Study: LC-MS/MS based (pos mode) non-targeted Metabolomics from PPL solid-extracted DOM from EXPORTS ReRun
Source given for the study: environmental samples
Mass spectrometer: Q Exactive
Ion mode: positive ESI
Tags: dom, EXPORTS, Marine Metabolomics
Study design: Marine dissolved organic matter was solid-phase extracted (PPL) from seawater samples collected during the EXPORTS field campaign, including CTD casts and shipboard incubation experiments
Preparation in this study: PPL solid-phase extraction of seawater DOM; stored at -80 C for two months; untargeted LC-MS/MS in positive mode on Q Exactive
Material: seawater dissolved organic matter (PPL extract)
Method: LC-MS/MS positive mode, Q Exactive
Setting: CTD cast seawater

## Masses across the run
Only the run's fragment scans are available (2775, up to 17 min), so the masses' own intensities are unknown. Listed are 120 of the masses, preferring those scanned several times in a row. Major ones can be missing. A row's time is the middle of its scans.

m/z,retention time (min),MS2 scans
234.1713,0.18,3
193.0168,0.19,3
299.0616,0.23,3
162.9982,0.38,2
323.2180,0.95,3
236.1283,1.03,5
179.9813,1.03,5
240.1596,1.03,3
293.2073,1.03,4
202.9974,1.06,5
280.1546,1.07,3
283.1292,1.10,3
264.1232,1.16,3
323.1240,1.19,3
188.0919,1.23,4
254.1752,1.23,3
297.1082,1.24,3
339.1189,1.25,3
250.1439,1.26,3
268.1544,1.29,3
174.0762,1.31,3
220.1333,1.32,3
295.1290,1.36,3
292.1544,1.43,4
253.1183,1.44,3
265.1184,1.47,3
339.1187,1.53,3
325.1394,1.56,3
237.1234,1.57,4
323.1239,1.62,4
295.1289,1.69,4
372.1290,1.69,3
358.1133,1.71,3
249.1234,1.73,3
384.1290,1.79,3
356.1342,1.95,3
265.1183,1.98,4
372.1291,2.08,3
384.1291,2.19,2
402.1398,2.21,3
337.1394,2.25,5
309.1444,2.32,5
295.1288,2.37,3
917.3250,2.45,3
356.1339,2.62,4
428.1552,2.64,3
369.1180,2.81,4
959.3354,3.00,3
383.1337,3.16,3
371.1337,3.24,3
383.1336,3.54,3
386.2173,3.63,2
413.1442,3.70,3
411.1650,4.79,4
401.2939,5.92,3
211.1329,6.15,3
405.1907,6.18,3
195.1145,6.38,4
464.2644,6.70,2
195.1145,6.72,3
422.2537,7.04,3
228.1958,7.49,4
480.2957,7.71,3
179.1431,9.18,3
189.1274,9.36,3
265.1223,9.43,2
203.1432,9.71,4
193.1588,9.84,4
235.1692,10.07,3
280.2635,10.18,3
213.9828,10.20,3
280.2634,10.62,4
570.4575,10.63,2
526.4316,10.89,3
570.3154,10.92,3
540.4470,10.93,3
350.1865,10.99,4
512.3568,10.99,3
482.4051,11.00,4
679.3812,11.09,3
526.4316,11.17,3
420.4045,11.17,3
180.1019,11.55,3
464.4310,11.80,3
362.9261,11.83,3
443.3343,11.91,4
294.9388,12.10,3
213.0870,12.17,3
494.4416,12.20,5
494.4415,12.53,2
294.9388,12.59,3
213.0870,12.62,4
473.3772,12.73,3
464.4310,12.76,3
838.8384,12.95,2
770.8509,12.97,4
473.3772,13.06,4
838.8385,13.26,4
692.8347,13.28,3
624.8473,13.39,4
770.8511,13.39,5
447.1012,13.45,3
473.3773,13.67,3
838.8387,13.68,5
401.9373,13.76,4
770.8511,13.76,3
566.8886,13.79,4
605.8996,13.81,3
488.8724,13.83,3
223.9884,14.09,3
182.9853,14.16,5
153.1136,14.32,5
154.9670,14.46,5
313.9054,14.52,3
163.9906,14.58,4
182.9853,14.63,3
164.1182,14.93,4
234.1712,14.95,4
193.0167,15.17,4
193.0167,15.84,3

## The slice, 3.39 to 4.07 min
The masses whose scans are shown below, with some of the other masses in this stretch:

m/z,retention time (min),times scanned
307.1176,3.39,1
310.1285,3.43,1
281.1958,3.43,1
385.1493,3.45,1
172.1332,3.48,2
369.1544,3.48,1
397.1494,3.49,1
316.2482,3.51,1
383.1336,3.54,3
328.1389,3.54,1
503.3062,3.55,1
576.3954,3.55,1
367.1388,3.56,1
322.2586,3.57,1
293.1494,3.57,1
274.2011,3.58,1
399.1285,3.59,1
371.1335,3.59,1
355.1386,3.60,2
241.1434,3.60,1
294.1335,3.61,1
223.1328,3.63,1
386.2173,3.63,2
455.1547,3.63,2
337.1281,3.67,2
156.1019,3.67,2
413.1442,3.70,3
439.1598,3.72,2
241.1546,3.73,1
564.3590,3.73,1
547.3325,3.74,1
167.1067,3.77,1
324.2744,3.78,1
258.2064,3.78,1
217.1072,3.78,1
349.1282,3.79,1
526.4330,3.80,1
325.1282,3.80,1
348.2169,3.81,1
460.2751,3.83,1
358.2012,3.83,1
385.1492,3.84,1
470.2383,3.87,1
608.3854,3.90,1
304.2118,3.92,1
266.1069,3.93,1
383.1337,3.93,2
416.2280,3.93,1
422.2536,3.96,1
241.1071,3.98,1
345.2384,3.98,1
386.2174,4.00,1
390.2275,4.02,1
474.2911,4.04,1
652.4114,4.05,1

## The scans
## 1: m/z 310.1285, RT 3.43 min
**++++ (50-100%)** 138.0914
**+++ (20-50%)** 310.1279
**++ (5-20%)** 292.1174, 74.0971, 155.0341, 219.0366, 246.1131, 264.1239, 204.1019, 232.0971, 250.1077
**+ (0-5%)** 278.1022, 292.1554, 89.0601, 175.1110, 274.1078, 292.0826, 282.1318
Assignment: Assigned ions: 138.0914 C8H12NO+, 74.0971 C4H12N+. Ion formula C15H20NO6+; adduct and structure open. Estimated probability 0.99.

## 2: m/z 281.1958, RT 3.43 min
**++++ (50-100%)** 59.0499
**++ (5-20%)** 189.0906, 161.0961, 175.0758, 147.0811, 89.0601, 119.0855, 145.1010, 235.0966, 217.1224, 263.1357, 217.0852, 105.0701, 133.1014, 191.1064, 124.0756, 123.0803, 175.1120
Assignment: Fragments: 147.0811 C10H11O+, 145.1010 C11H13+, 119.0855 C9H11+, 105.0701 C8H9+, 89.0601 C4H9O2+, 59.0499 C3H7O+. Ion C13H29O6+, likely [M+H]+ of C13H28O6; structure open. Estimated probability 0.96.

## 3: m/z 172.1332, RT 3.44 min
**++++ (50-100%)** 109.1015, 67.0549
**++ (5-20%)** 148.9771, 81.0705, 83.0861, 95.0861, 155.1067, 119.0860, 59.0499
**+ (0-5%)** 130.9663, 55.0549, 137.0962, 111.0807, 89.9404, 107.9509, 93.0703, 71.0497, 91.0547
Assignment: Ion C9H18NO2+, likely [M+NH4]+ of C9H14O2; structure open. Estimated probability 0.81.

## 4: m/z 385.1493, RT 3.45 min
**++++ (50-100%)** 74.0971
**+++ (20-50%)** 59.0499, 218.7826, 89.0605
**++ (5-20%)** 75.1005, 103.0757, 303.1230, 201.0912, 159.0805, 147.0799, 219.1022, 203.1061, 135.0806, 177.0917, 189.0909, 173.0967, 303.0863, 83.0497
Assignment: Ion C18H25O9+, likely [M+H]+ of C18H24O9; structure open. This scan alone may not settle the call. Estimated probability 0.80.

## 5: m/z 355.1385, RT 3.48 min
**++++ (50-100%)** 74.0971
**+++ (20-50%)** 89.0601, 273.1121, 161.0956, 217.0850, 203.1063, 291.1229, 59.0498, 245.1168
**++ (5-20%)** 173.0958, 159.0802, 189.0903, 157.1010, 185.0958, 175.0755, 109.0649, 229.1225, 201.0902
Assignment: Losses from the precursor: CH2O2 + H2O to 291.1229, C6H12O6 to 175.0755. Fragment formulas: 273.1121 C16H17O4+, 203.1063 C13H15O2+, 161.0956 C11H13O+, 89.0601 C4H9O2+. Ion C17H23O8+, likely [M+H]+ of C17H22O8; structure open. Estimated probability 0.95.

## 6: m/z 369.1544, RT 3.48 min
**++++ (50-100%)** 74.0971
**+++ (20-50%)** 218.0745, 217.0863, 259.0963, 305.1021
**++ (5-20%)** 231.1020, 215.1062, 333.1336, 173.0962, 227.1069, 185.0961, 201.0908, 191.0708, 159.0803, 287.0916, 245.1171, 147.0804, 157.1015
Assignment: Losses from the precursor: 2 H2O to 333.1336. Best ion formula, uncertain: C18H25O8+. Estimated probability 0.62.
Possible structures for C18H24O8 [M+H]+ (probability): 0.07 CC(=O)OC1CC(O)C2OC3C=C(C)C(=O)C(O)C3(CO)C1(C)C21CO1; 0.05 COCC1=C2C(=CC3(C)CCC(O)(O3)C(C)(O)CC2OC(C)=O)OC1=O; 0.88 none of these

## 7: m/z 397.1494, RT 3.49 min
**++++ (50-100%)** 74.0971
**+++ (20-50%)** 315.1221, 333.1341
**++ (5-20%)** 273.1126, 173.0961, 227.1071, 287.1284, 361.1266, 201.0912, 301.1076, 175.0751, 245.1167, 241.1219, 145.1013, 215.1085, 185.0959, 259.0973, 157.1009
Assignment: Losses from the precursor: CH2O2 + H2O to 333.1341. Fragments: 333.1341 C18H21O6+, 273.1126 C16H17O4+, 227.1071 C15H15O2+, 173.0961 C12H13O+. Ion C19H25O9+, likely [M+H]+ of C19H24O9; structure open. Estimated probability 0.89.

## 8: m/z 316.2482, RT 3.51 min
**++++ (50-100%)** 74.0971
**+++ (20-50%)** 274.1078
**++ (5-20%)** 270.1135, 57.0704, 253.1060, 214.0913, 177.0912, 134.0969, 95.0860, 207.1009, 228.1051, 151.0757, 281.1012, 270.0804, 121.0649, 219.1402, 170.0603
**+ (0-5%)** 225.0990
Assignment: Assigned ions: 151.0757 C9H11O2+, 134.0969 C9H12N+, 121.0649 C8H9O+, 95.0860 C7H11+, 74.0971 C4H12N+, 57.0704 C4H9+. Ion formula C17H34NO4+; adduct and structure open. Estimated probability 0.91.

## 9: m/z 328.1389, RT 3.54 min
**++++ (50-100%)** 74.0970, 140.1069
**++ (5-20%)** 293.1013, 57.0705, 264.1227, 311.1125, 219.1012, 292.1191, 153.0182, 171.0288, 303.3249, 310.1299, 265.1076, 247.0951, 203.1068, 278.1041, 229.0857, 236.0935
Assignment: Ion formula C15H22NO7+; adduct and structure open. Estimated probability 0.98.

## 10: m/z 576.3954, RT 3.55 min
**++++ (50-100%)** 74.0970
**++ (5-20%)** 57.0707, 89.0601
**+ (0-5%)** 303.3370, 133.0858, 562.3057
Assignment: Small ions: 89.0601 C4H9O2+, 74.0970 C4H12N+.

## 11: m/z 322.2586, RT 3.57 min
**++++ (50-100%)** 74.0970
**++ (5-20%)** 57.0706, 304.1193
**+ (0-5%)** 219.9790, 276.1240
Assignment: Best ion formula, uncertain: C16H36NO5+. Estimated probability 0.77.

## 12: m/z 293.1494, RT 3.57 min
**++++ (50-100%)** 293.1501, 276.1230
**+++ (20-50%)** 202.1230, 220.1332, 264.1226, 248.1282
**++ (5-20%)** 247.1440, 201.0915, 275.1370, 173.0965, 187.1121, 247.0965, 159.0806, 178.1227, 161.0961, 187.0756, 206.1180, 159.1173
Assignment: Best ion formula, uncertain: C15H21N2O4+. Estimated probability 0.84.

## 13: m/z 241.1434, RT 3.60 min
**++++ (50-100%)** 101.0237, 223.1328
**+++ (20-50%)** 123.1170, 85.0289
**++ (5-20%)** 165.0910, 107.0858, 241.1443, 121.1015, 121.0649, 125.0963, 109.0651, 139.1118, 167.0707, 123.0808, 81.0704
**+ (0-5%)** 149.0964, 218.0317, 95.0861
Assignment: Peaks explained: 223.1328 C13H19O3+, 123.1170 C9H15+, 101.0237 C4H5O3+, 85.0289 C4H5O2+. Ion C13H21O4+, likely [M+H]+ of C13H20O4; structure open. Estimated probability 0.94.

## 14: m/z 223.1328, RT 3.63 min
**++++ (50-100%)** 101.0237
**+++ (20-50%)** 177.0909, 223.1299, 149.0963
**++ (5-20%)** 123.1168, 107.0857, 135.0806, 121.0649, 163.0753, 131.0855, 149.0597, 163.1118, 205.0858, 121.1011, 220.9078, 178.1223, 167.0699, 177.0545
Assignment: Appears at about the same time as scan 13, and the two masses fit one molecule, C13H20O4, as [M+H]+ there and [M+H-H2O]+ here. So this ion is probably C13H19O3+.

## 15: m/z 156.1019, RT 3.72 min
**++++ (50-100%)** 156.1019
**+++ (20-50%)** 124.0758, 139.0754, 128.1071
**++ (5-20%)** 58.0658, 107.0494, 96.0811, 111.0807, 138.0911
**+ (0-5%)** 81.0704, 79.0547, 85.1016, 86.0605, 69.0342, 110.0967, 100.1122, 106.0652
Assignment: Peaks explained: 139.0754 C8H11O2+, 128.1071 C7H14NO+, 124.0758 C7H10NO+. Ion formula C8H14NO2+; adduct and structure open. Estimated probability 1.00.

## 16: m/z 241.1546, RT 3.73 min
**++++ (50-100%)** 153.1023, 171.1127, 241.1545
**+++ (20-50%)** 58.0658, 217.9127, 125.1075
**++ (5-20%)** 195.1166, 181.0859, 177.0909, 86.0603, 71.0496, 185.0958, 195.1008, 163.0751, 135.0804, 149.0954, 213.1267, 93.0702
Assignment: Assigned ions: 171.1127 C8H15N2O2+, 153.1023 C8H13N2O+, 125.1075 C7H13N2+, 58.0658 C3H8N+. Ion formula C12H21N2O3+; adduct and structure open. Estimated probability 0.96.

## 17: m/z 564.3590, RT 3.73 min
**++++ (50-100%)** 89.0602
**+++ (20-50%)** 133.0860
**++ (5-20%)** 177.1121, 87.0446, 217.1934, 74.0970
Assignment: Assigned product ions: 177.1121 C8H17O4+, 133.0860 C6H13O3+, 89.0602 C4H9O2+. Ion formula C24H54NO13+; adduct and structure open. Estimated probability 1.00. Class: Organooxygen compounds.

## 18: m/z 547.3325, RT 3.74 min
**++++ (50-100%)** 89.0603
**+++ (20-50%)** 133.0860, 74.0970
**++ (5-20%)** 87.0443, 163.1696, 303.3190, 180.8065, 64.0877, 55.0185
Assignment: Assigned product ions: 133.0860 C6H13O3+, 89.0603 C4H9O2+, 87.0443 C4H7O2+. Likely dodecaethylene glycol, OCCOCCOCCOCCOCCOCCOCCOCCOCCOCCOCCOCCO (C24H50O13, [M+H]+). Estimated probability 0.80.
Possible structures for C24H50O13 [M+H]+ (probability): 0.80 dodecaethylene glycol, OCCOCCOCCOCCOCCOCCOCCOCCOCCOCCOCCOCCO; 0.20 none of these

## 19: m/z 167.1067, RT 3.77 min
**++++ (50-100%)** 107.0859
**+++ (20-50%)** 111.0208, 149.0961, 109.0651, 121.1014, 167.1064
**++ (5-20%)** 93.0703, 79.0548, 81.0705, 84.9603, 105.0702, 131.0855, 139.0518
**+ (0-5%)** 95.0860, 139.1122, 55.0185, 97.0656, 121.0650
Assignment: Ion formula C10H15O2+; adduct and structure open. Estimated probability 1.00.

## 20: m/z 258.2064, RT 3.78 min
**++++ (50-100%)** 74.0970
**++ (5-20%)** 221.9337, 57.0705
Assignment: Ion C14H28NO3+, likely [M+H]+ of C14H27NO3; structure open. Estimated probability 0.81.
Possible structures for C14H27NO3 [M+H]+ (probability): 0.10 10-(butylamino)-10-oxodecanoic acid, CCCCNC(=O)CCCCCCCCC(=O)O; 0.90 none of these

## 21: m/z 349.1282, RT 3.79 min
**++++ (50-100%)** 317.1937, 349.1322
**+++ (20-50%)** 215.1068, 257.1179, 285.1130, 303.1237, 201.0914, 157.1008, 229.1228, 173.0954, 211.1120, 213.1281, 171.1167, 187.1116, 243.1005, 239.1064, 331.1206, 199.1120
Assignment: Losses from the precursor: CH2O2 to 303.1237, CH2O2 + H2O to 285.1130, C6H8O6 to 173.0954. Ion C18H21O7+, likely [M+H]+ of C18H20O7; structure open. Estimated probability 0.95.

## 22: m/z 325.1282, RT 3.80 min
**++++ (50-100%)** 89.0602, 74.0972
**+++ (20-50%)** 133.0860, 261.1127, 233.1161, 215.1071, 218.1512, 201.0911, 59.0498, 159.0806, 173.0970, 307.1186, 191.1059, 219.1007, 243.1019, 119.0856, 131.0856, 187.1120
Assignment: Ion C16H21O7+, likely [M+H]+ of C16H20O7; structure open. Estimated probability 0.96.

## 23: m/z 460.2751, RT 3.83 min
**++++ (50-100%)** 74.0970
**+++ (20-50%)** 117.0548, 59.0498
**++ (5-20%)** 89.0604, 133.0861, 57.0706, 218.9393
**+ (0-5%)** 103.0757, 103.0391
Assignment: Best ion formula, uncertain: C19H42NO11+. Estimated probability 0.79. Class: Carboxylic acids and derivatives.

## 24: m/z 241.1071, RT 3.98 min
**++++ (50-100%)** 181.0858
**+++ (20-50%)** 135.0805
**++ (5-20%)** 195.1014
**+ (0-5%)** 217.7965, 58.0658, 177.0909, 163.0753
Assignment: Losses from the precursor: C2H4O2 to 181.0858. Ion C12H17O5+, likely [M+H]+ of C12H16O5; structure open. Estimated probability 0.89.

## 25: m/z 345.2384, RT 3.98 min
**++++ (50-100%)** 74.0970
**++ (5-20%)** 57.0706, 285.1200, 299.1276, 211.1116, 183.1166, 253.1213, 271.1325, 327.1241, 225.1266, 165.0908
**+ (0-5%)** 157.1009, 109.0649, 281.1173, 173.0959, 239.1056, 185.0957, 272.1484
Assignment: Ion C17H33N2O5+, likely [M+H]+ of C17H32N2O5; structure open. This scan alone may not settle the call. Estimated probability 0.84.

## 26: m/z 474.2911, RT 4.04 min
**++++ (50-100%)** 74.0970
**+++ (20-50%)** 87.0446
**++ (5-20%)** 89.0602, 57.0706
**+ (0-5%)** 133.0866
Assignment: Best ion formula, uncertain: C20H44NO11+. Estimated probability 0.82.

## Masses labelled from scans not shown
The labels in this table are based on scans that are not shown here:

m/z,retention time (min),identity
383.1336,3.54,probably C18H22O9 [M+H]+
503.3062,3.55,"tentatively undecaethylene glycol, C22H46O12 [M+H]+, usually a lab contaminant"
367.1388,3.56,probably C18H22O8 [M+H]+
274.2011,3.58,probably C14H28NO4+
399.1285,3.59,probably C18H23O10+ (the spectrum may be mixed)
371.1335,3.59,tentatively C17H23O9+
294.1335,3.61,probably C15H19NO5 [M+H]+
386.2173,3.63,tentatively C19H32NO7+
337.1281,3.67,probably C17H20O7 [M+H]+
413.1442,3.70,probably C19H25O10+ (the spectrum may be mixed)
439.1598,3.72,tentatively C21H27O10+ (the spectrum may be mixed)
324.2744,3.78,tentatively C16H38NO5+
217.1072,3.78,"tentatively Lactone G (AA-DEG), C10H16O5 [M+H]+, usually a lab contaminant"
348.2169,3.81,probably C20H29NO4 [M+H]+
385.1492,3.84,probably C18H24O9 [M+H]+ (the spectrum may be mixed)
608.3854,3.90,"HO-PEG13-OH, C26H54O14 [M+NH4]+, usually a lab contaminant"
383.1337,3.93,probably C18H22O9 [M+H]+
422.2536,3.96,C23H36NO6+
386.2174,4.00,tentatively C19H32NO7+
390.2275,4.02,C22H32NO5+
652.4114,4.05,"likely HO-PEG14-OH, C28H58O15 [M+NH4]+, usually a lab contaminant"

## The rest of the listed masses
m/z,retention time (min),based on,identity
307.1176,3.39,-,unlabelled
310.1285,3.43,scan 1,C15H20NO6+
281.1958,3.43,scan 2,probably C13H28O6 [M+H]+
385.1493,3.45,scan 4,probably C18H24O9 [M+H]+
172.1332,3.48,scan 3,probably C9H14O2 [M+NH4]+
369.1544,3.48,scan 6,tentatively C18H25O8+
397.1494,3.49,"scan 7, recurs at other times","probably C19H24O9 [M+H]+ (perhaps background, or a peak's tail)"
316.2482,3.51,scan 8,C17H34NO4+
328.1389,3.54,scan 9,C15H22NO7+
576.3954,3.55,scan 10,unlabelled
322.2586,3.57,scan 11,tentatively C16H36NO5+
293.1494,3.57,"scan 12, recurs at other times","tentatively C15H21N2O4+ (perhaps background, or a peak's tail)"
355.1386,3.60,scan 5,probably C17H22O8 [M+H]+
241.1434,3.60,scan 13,probably C13H20O4 [M+H]+
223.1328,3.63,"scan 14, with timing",probably [M+H-H2O]+ of the molecule that gives 241.1434 (C13H20O4)
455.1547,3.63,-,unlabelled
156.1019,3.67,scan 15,C8H14NO2+
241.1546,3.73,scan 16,C12H21N2O3+
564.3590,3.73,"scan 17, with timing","probably [M+NH4]+ of the molecule that gives 547.3325 (likely dodecaethylene glycol), usually a lab contaminant"
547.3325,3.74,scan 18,"likely dodecaethylene glycol, C24H50O13 [M+H]+, usually a lab contaminant"
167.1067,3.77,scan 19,C10H15O2+
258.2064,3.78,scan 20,probably C14H27NO3 [M+H]+
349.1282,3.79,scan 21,probably C18H20O7 [M+H]+
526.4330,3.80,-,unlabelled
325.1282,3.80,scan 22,probably C16H20O7 [M+H]+
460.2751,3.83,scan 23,tentatively C19H42NO11+
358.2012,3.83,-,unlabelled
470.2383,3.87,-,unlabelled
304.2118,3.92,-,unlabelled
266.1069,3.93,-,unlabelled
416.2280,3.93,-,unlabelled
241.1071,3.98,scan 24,probably C12H16O5 [M+H]+
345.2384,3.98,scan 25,probably C17H32N2O5 [M+H]+
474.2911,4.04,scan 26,tentatively C20H44NO11+

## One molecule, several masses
- At 3.60 min, 2 masses probably come from one molecule, C13H20O4: 241.1434 [M+H]+ and 223.1328 [M+H-H2O]+.
- At 3.74 min, 2 masses probably come from one molecule, likely dodecaethylene glycol (C24H50O13), usually a lab contaminant: 547.3325 [M+H]+ and 564.3590 [M+NH4]+.